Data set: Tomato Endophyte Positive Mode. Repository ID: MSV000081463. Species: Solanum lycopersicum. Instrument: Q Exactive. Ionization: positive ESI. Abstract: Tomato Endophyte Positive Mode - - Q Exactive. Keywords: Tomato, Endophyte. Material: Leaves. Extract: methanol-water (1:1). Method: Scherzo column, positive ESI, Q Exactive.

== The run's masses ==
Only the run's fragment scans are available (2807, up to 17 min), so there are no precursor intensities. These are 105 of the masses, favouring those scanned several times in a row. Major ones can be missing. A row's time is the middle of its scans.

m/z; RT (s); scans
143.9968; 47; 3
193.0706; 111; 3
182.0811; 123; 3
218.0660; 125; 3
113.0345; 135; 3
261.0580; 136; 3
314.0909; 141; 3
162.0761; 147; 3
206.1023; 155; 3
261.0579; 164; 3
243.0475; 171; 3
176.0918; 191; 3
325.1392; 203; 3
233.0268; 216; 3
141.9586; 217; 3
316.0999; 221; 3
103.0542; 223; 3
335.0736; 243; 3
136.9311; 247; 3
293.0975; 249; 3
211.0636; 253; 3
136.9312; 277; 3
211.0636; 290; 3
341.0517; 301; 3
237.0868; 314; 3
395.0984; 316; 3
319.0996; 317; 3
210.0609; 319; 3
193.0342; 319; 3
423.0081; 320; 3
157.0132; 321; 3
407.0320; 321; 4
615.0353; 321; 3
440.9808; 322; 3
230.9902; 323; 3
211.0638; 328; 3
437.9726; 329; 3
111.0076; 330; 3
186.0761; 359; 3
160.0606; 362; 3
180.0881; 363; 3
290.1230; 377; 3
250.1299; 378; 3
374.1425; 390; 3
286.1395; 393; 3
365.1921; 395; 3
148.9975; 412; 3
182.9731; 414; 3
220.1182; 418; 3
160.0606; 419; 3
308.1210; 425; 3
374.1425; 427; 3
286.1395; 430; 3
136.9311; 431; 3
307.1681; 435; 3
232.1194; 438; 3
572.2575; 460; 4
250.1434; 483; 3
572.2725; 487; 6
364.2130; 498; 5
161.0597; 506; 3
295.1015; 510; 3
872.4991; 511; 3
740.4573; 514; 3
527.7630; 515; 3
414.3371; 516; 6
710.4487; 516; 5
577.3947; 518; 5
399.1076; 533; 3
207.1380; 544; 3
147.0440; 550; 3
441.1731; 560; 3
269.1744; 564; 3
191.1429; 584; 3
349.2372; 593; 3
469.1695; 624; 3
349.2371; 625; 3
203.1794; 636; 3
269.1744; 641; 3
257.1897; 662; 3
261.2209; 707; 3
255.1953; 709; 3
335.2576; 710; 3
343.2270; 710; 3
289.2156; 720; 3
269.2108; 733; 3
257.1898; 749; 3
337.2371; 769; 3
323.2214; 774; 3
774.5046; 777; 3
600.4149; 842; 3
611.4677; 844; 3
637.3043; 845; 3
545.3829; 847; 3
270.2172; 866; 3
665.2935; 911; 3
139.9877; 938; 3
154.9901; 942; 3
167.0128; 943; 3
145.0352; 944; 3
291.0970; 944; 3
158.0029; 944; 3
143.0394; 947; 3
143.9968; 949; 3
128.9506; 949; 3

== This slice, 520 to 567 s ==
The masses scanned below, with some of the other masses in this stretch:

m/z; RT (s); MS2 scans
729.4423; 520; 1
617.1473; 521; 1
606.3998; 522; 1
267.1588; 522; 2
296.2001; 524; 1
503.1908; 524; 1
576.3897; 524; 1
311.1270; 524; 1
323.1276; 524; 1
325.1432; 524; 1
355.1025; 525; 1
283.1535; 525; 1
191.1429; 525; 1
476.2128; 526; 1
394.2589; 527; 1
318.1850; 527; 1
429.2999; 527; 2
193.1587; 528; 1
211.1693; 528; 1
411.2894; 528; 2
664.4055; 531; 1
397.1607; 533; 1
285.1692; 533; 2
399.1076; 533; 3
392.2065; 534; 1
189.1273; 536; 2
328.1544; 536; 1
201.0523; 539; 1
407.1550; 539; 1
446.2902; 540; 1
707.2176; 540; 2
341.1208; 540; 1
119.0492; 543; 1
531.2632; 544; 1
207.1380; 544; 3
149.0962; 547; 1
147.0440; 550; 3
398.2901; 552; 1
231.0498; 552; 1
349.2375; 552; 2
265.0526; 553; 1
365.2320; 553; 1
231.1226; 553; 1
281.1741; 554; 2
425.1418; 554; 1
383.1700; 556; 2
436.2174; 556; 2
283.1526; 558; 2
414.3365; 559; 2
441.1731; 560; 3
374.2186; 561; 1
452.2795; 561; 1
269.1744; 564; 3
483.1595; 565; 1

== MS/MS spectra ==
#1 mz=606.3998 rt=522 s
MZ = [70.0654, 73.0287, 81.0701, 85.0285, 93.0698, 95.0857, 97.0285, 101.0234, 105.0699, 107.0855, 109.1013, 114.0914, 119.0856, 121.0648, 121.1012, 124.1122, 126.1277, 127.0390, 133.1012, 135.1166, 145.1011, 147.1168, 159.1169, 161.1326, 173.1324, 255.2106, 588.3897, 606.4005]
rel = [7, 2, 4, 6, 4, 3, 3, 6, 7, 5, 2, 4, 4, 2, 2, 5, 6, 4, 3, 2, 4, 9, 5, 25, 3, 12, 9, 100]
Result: Likely formula C34H55NO8 ([M+H]+, ion C34H56NO8+). Estimated probability 0.93. Class: Steroids and steroid derivatives.
Annotated peaks:
- 70.0654 C4H8N+
- 73.0287 C3H5O2+
- 81.0701 C6H9+
- 85.0285 C4H5O2+
- 93.0698 C7H9+
- 95.0857 C7H11+
- 97.0285 C5H5O2+
- 101.0234 C4H5O3+
- 105.0699 C8H9+
- 107.0855 C8H11+
- 109.1013 C8H13+
- 114.0914 C6H12NO+
- 119.0856 C9H11+
- 121.0648 C8H9O+
- 121.1012 C9H13+
- 124.1122 C8H14N+
- 126.1277 C8H16N+
- 127.0390 C6H7O3+
- 133.1012 C10H13+
- 135.1166 C10H15+
- 145.1011 C11H13+
- 147.1168 C11H15+
- 159.1169 C12H15+
- 161.1326 C12H17+
- 173.1324 C13H17+
- 255.2106 C19H27+
- 588.3897 C34H54NO7+ (H2O lost)
- 606.4005 C34H56NO8+ precursor

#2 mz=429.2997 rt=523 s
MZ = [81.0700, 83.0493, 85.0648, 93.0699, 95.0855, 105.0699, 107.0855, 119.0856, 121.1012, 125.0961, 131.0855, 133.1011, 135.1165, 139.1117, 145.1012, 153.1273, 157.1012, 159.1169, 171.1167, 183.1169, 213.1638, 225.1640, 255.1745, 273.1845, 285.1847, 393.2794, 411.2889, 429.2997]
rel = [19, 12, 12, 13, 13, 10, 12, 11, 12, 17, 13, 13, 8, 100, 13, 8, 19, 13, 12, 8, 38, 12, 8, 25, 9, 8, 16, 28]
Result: Ion formula C27H41O4+; adduct and structure open. Estimated probability 1.00.
Annotated peaks:
- 81.0700 C6H9+
- 83.0493 C5H7O+
- 85.0648 C5H9O+
- 93.0699 C7H9+
- 95.0855 C7H11+
- 105.0699 C8H9+
- 107.0855 C8H11+
- 119.0856 C9H11+
- 121.1012 C9H13+
- 125.0961 C8H13O+
- 131.0855 C10H11+
- 133.1011 C10H13+
- 135.1165 C10H15+
- 139.1117 C9H15O+
- 145.1012 C11H13+
- 153.1273 C10H17O+
- 157.1012 C12H13+
- 159.1169 C12H15+
- 171.1167 C13H15+
- 183.1169 C14H15+
- 213.1638 C16H21+
- 225.1640 C17H21+
- 255.1745 C18H23O+
- 273.1845 C18H25O2+
- 285.1847 C19H25O2+
- 393.2794 C27H37O2+ (2 H2O lost)
- 411.2889 C27H39O3+ (H2O lost)
- 429.2997 C27H41O4+ precursor

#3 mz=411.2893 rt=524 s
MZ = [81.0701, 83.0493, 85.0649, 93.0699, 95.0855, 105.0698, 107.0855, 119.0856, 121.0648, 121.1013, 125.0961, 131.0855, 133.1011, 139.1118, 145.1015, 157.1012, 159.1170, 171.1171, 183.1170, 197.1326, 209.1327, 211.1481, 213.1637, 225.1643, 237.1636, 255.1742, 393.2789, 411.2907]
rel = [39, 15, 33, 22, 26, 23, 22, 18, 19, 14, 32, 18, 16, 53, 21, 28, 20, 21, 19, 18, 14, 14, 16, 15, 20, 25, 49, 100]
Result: Ion formula C27H39O3+; adduct and structure open. Estimated probability 1.00.
Annotated peaks:
- 81.0701 C6H9+
- 83.0493 C5H7O+
- 85.0649 C5H9O+
- 93.0699 C7H9+
- 95.0855 C7H11+
- 105.0698 C8H9+
- 107.0855 C8H11+
- 119.0856 C9H11+
- 121.0648 C8H9O+
- 121.1013 C9H13+
- 125.0961 C8H13O+
- 131.0855 C10H11+
- 133.1011 C10H13+
- 139.1118 C9H15O+
- 145.1015 C11H13+
- 157.1012 C12H13+
- 159.1170 C12H15+
- 171.1171 C13H15+
- 183.1170 C14H15+
- 197.1326 C15H17+
- 209.1327 C16H17+
- 211.1481 C16H19+
- 213.1637 C16H21+
- 225.1643 C17H21+
- 237.1636 C18H21+
- 255.1742 C18H23O+
- 393.2789 C27H37O2+ (H2O lost)
- 411.2907 C27H39O3+ precursor

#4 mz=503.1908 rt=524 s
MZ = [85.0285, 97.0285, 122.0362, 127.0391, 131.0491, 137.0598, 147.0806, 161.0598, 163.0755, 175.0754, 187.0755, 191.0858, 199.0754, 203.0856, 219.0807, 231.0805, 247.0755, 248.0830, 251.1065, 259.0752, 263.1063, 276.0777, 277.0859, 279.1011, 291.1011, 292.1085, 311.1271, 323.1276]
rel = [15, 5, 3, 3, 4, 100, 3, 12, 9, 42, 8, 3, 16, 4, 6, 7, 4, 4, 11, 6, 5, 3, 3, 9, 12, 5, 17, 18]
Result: Ion formula C26H31O10+; adduct and structure open. Estimated probability 1.00.
Annotated peaks:
- 85.0285 C4H5O2+
- 97.0285 C5H5O2+
- 131.0491 C9H7O+
- 137.0598 C8H9O2+
- 161.0598 C10H9O2+
- 163.0755 C10H11O2+
- 175.0754 C11H11O2+
- 187.0755 C12H11O2+
- 199.0754 C13H11O2+
- 203.0856 C16H11+
- 219.0807 C16H11O+
- 231.0805 C17H11O+
- 251.1065 C17H15O2+
- 259.0752 C18H11O2+
- 263.1063 C18H15O2+
- 279.1011 C18H15O3+
- 291.1011 C19H15O3+
- 311.1271 C19H19O4+
- 323.1276 C20H19O4+

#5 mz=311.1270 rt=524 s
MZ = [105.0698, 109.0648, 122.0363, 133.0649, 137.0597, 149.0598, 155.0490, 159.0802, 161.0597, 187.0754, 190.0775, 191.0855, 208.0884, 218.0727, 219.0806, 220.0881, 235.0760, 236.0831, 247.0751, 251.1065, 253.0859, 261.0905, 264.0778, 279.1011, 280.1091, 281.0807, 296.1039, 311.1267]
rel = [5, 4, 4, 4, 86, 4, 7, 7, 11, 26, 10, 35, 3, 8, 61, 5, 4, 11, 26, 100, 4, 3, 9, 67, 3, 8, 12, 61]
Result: Ion formula C19H19O4+; adduct and structure open. Estimated probability 1.00.
Annotated peaks:
- 105.0698 C8H9+
- 133.0649 C9H9O+
- 137.0597 C8H9O2+
- 149.0598 C9H9O2+
- 155.0490 C11H7O+
- 159.0802 C11H11O+
- 161.0597 C10H9O2+
- 187.0754 C12H11O2+
- 190.0775 C15H10+•
- 191.0855 C15H11+
- 219.0806 C16H11O+ (C3H8O3 lost)
- 236.0831 C16H12O2+•
- 247.0751 C17H11O2+
- 251.1065 C17H15O2+ (C2H4O2 lost)
- 253.0859 C16H13O3+ (C3H6O lost)
- 279.1011 C18H15O3+ (CH4O lost)
- 281.0807 C17H13O4+ (C2H6 lost)
- 296.1039 C18H16O4+•
- 311.1267 C19H19O4+ precursor

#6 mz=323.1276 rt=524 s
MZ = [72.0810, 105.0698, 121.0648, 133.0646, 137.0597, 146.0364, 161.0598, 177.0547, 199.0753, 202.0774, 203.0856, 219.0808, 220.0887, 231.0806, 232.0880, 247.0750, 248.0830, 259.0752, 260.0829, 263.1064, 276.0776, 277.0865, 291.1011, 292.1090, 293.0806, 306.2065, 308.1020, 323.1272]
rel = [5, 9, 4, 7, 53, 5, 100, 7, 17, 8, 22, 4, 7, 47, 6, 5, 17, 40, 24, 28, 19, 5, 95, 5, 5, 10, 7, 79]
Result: Ion formula C20H19O4+; adduct and structure open. Estimated probability 1.00.
Annotated peaks:
- 105.0698 C8H9+
- 121.0648 C8H9O+
- 133.0646 C9H9O+
- 137.0597 C8H9O2+
- 161.0598 C10H9O2+
- 177.0547 C10H9O3+
- 199.0753 C13H11O2+
- 203.0856 C16H11+
- 231.0806 C17H11O+ (C3H8O3 lost)
- 247.0750 C17H11O2+ (C3H8O2 lost)
- 248.0830 C17H12O2+•
- 259.0752 C18H11O2+
- 260.0829 C18H12O2+•
- 263.1064 C18H15O2+ (C2H4O2 lost)
- 276.0776 C18H12O3+•
- 277.0865 C18H13O3+ (C2H6O lost)
- 291.1011 C19H15O3+ (CH4O lost)
- 293.0806 C18H13O4+ (C2H6 lost)
- 323.1272 C20H19O4+ precursor

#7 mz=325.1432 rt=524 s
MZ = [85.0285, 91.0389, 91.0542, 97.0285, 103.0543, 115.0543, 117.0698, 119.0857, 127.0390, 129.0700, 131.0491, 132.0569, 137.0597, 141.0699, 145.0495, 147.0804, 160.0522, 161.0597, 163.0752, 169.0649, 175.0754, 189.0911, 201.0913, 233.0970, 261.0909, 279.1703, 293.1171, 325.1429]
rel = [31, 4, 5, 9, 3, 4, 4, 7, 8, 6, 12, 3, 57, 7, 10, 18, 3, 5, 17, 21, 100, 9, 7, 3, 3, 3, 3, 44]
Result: Ion formula C20H21O4+; adduct and structure open. Estimated probability 0.99.
Annotated peaks:
- 85.0285 C4H5O2+
- 91.0389 C3H7O3+
- 91.0542 C7H7+
- 97.0285 C5H5O2+
- 117.0698 C9H9+
- 119.0857 C9H11+
- 127.0390 C6H7O3+
- 129.0700 C10H9+
- 131.0491 C9H7O+
- 137.0597 C8H9O2+
- 141.0699 C11H9+
- 145.0495 C6H9O4+
- 147.0804 C10H11O+
- 161.0597 C10H9O2+
- 163.0752 C10H11O2+
- 169.0649 C12H9O+
- 175.0754 C11H11O2+
- 189.0911 C12H13O2+
- 201.0913 C13H13O2+
- 325.1429 C20H21O4+ precursor

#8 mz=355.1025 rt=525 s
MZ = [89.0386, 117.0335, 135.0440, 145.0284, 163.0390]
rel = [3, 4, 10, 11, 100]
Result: [M+H]+, C16H18O9, O=C(C=Cc1ccc(O)c(O)c1)OC1CC(O)(C(=O)O)CC(O)C1O, Chlorogenic Acid [level 2] The isomer Cryptochlorogenic acid (O=C(C=Cc1ccc(O)c(O)c1)OC1C(O)CC(O)(C(=O)O)CC1O) fits about as well. Compound class: Organic oxygen compounds / Organooxygen compounds.
Annotated peaks:
- 89.0386 C7H5+
- 117.0335 C8H5O+
- 135.0440 C8H7O2+
- 145.0284 C9H5O2+
- 163.0390 C9H7O3+

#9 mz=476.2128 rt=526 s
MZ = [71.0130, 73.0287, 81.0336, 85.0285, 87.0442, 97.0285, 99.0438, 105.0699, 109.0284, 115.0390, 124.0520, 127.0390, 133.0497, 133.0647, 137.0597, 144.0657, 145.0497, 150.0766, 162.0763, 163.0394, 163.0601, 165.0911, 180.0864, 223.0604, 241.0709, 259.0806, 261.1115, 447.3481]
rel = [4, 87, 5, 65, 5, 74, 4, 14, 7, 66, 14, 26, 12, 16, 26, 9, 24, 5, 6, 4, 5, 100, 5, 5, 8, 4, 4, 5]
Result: Likely formula C21H30O11 ([M+NH4]+, ion C21H34NO11+). Estimated probability 0.99. Class: Organooxygen compounds.
Candidates for C21H30O11 [M+NH4]+, with the chance of each:
- Gein, C=CCc1ccc(OC2OC(COC3OCC(O)C(O)C3O)C(O)C(O)C2O)c(OC)c1, p=0.44
- something else, p=0.56
Annotated peaks:
- 73.0287 C3H5O2+
- 81.0336 C5H5O+
- 85.0285 C4H5O2+
- 87.0442 C4H7O2+
- 97.0285 C5H5O2+
- 99.0438 C5H7O2+
- 105.0699 C8H9+
- 109.0284 C6H5O2+
- 115.0390 C5H7O3+
- 124.0520 C7H8O2+•
- 127.0390 C6H7O3+
- 133.0497 C5H9O4+
- 133.0647 C9H9O+
- 137.0597 C8H9O2+
- 145.0497 C6H9O4+
- 150.0766 C5H12NO4+
- 162.0763 C6H12NO4+
- 163.0394 C9H7O3+
- 163.0601 C6H11O5+
- 165.0911 C10H13O2+
- 180.0864 C6H14NO5+
- 223.0604 C11H11O5+
- 241.0709 C11H13O6+
- 259.0806 C11H15O7+

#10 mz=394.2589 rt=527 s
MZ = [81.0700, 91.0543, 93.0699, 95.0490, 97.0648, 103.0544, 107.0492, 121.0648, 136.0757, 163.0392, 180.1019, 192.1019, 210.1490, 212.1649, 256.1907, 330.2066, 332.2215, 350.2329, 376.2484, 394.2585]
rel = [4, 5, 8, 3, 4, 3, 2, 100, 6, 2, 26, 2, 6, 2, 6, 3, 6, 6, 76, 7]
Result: Likely formula C22H35NO5 ([M+H]+, ion C22H36NO5+). Estimated probability 0.87.
Annotated peaks:
- 91.0543 C7H7+
- 93.0699 C7H9+
- 121.0648 C8H9O+
- 136.0757 C8H10NO+
- 180.1019 C10H14NO2+
- 210.1490 C12H20NO2+
- 256.1907 C14H26NO3+
- 332.2215 C20H30NO3+ (C2H6O2 lost)
- 350.2329 C20H32NO4+ (C2H4O lost)
- 376.2484 C22H34NO4+ (H2O lost)
- 394.2585 C22H36NO5+ precursor

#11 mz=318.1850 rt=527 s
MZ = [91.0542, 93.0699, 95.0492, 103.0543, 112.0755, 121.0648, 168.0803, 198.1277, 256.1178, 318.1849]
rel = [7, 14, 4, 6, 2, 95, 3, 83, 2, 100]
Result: Tentative composition C22H24NO+. Estimated probability 0.78.
Annotated peaks:
- 91.0542 C7H7+
- 93.0699 C7H9+
- 95.0492 C6H7O+
- 103.0543 C8H7+
- 121.0648 C8H9O+
- 198.1277 C14H16N+
- 318.1849 C22H24NO+ precursor

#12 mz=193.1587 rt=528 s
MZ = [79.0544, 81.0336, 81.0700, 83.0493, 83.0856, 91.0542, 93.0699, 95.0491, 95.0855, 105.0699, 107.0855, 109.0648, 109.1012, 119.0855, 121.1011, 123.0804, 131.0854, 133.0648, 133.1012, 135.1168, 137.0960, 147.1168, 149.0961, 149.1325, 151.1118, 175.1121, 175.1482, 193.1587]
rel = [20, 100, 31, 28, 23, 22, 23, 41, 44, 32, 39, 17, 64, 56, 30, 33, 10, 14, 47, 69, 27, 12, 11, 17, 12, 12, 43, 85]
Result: Ion formula C13H21O+; adduct and structure open. Estimated probability 1.00.
Annotated peaks:
- 79.0544 C6H7+
- 81.0336 C5H5O+
- 81.0700 C6H9+
- 83.0493 C5H7O+
- 83.0856 C6H11+
- 91.0542 C7H7+
- 93.0699 C7H9+
- 95.0491 C6H7O+ (C7H14 lost)
- 95.0855 C7H11+ (C6H10O lost)
- 105.0699 C8H9+ (C5H12O lost)
- 107.0855 C8H11+ (C5H10O lost)
- 109.0648 C7H9O+ (C6H12 lost)
- 109.1012 C8H13+ (C5H8O lost)
- 119.0855 C9H11+ (C4H10O lost)
- 121.1011 C9H13+ (C4H8O lost)
- 123.0804 C8H11O+ (C5H10 lost)
- 131.0854 C10H11+
- 133.1012 C10H13+ (C3H8O lost)
- 135.1168 C10H15+ (C3H6O lost)
- 137.0960 C9H13O+ (C4H8 lost)
- 147.1168 C11H15+ (C2H6O lost)
- 149.0961 C10H13O+ (C3H8 lost)
- 149.1325 C11H17+ (C2H4O lost)
- 151.1118 C10H15O+ (C3H6 lost)
- 175.1482 C13H19+ (H2O lost)
- 193.1587 C13H21O+ precursor

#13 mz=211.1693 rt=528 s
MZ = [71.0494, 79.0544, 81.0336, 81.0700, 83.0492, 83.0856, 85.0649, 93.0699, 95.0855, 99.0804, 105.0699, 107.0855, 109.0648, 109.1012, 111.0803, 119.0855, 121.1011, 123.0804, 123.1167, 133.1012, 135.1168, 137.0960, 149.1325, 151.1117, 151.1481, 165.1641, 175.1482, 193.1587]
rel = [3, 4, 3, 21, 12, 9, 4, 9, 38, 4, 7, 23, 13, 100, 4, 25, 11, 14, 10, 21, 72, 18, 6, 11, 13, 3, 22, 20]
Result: Ion formula C13H23O2+; adduct and structure open. Estimated probability 1.00.
Annotated peaks:
- 79.0544 C6H7+
- 81.0700 C6H9+
- 83.0492 C5H7O+
- 83.0856 C6H11+
- 85.0649 C5H9O+
- 93.0699 C7H9+
- 95.0855 C7H11+
- 99.0804 C6H11O+
- 105.0699 C8H9+
- 107.0855 C8H11+
- 109.0648 C7H9O+
- 109.1012 C8H13+
- 121.1011 C9H13+ (C4H10O2 lost)
- 123.0804 C8H11O+ (C5H12O lost)
- 123.1167 C9H15+ (C4H8O2 lost)
- 133.1012 C10H13+
- 135.1168 C10H15+ (C3H8O2 lost)
- 137.0960 C9H13O+ (C4H10O lost)
- 149.1325 C11H17+ (C2H6O2 lost)
- 151.1117 C10H15O+ (C3H8O lost)
- 151.1481 C11H19+ (C2H4O2 lost)
- 175.1482 C13H19+ (2 H2O lost)
- 193.1587 C13H21O+ (H2O lost)

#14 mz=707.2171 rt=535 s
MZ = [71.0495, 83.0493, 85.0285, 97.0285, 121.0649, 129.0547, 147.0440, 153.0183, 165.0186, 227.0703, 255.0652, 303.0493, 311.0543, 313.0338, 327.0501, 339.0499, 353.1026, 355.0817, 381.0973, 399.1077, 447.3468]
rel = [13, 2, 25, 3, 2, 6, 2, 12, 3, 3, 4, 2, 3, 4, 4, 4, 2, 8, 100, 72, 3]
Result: Likely formula C33H38O17 ([M+H]+, ion C33H39O17+). Estimated probability 0.87. Class: Flavonoids.
Annotated peaks:
- 71.0495 C4H7O+
- 85.0285 C4H5O2+
- 129.0547 C6H9O3+
- 153.0183 C7H5O4+
- 313.0338 C16H9O7+
- 339.0499 C18H11O7+
- 355.0817 C19H15O7+
- 381.0973 C21H17O7+
- 399.1077 C21H19O8+

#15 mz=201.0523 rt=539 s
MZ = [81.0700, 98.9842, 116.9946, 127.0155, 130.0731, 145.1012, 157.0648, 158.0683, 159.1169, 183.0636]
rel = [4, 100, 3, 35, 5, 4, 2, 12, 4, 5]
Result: Likely formula C10H10O3 ([M+Na]+, ion C10H10NaO3+). Another ion of the same compound would help confirm this. Estimated probability 0.77.
Annotated peaks:
- 127.0155 C7H4NaO+ (C3H6O2 lost)

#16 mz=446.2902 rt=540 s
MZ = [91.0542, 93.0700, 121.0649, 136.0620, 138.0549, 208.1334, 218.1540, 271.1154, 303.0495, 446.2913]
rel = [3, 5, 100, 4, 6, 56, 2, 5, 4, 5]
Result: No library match. Ranked ion formulas (unconfirmed): C26H40NO5+ 0.70. If C26H40NO5+: assigned ions: 208.1334 C12H18NO2+, 138.0549 C7H8NO2+, 121.0649 C8H9O+, 93.0700 C7H9+.

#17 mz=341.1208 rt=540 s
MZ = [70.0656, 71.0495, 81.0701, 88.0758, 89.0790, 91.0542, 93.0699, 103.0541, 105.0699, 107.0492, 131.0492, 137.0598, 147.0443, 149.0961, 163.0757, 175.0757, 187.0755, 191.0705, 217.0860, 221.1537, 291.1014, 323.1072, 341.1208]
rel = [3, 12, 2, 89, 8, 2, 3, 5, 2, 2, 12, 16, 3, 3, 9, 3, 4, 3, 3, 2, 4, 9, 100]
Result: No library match. Formula: undetermined. Low-mass fragments fit 103.0541 C8H7+, 88.0758 C4H10NO+, 71.0495 C4H7O+.

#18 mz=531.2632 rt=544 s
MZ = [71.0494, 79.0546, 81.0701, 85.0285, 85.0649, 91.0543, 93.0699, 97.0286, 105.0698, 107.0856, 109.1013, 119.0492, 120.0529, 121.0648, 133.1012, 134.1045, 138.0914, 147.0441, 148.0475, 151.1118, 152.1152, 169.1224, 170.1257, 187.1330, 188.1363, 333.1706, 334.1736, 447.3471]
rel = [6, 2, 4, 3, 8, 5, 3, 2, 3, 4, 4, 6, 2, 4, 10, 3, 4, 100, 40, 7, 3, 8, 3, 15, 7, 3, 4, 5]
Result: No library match. Formula: undetermined. Low-mass fragments fit 169.1224 C10H17O2+, 151.1118 C10H15O+, 133.1012 C10H13+, 85.0649 C5H9O+, 71.0494 C4H7O+.

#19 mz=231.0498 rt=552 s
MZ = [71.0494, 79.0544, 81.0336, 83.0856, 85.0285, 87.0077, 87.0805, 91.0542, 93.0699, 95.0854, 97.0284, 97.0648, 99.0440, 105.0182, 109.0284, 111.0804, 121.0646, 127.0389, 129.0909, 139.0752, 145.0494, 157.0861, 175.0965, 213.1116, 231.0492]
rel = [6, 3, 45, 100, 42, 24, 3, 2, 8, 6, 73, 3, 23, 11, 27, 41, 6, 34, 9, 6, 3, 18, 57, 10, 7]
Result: Tentative composition C9H11O7+. Estimated probability 0.83.
Annotated peaks:
- 71.0494 C4H7O+
- 81.0336 C5H5O+
- 85.0285 C4H5O2+
- 87.0077 C3H3O3+
- 97.0284 C5H5O2+
- 99.0440 C5H7O2+
- 105.0182 C3H5O4+
- 109.0284 C6H5O2+
- 127.0389 C6H7O3+
- 231.0492 C9H11O7+ precursor

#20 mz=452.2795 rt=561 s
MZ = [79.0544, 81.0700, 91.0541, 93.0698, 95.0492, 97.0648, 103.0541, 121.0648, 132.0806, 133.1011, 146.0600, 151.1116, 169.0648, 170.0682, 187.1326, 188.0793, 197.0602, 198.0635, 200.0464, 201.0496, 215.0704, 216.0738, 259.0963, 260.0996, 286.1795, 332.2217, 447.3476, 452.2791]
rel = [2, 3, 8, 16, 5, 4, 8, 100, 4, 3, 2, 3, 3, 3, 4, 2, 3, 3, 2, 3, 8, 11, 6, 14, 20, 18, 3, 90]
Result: Tentative composition C28H38NO4+. Estimated probability 0.87.
Annotated peaks:
- 91.0541 C7H7+
- 93.0698 C7H9+
- 95.0492 C6H7O+
- 103.0541 C8H7+
- 121.0648 C8H9O+
- 187.1326 C10H19O3+
- 215.0704 C13H11O3+
- 259.0963 C15H15O4+
- 286.1795 C18H24NO2+
- 332.2217 C20H30NO3+
- 452.2791 C28H38NO4+ precursor

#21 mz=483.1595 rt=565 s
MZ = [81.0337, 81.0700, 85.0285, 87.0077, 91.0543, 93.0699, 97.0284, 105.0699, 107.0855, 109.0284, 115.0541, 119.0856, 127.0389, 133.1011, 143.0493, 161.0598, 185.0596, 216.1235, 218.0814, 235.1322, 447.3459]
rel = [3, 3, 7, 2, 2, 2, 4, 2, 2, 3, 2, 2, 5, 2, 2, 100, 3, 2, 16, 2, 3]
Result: Likely formula C21H23NO11 ([M+NH4]+, ion C21H27N2O11+). Another ion of the same compound would help confirm this. Estimated probability 0.77.
Annotated peaks:
- 85.0285 C4H5O2+
- 127.0389 C6H7O3+
- 161.0598 C10H9O2+
- 218.0814 C12H12NO3+

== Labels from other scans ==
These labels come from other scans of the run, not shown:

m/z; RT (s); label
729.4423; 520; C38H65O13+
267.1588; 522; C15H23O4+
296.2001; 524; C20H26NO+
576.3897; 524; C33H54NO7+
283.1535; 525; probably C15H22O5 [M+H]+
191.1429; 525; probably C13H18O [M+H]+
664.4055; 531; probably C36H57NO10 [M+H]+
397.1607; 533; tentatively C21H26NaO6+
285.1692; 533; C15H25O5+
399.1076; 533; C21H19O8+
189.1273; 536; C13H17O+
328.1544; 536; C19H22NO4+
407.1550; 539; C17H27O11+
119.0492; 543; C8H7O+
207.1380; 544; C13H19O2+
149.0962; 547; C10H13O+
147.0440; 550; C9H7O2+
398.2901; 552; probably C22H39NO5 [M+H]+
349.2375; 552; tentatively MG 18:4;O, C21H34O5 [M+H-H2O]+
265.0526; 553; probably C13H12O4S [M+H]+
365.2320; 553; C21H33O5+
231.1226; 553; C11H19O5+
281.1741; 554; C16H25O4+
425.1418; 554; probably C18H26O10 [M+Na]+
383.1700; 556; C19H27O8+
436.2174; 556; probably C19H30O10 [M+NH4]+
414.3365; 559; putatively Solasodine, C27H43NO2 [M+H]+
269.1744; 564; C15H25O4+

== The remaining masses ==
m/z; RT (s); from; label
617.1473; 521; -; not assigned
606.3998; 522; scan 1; probably C34H55NO8 [M+H]+
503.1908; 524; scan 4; C26H31O10+
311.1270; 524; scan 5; C19H19O4+
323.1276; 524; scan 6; C20H19O4+
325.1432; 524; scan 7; C20H21O4+
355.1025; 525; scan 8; putatively Chlorogenic Acid or an isomer, C16H18O9 [M+H]+
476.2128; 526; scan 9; probably C21H30O11 [M+NH4]+
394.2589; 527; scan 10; probably C22H35NO5 [M+H]+
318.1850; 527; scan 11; tentatively C22H24NO+
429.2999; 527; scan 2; C27H41O4+
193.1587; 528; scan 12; C13H21O+
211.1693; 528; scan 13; C13H23O2+
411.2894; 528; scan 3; C27H39O3+
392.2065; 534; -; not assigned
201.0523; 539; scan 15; probably C10H10O3 [M+Na]+
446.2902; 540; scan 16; not assigned
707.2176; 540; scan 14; probably C33H38O17 [M+H]+
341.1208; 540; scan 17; not assigned
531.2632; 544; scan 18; not assigned
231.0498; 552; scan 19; tentatively C9H11O7+
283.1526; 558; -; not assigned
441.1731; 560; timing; probably [M+Na]+ of the molecule that gives 436.2174 (C19H30O10)
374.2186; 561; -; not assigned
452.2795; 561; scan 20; tentatively C28H38NO4+
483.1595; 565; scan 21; probably C21H23NO11 [M+NH4]+

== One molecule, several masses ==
- At 556 s, 2 masses probably come from one molecule, C19H30O10: 436.2174 [M+NH4]+ and 441.1731 [M+Na]+.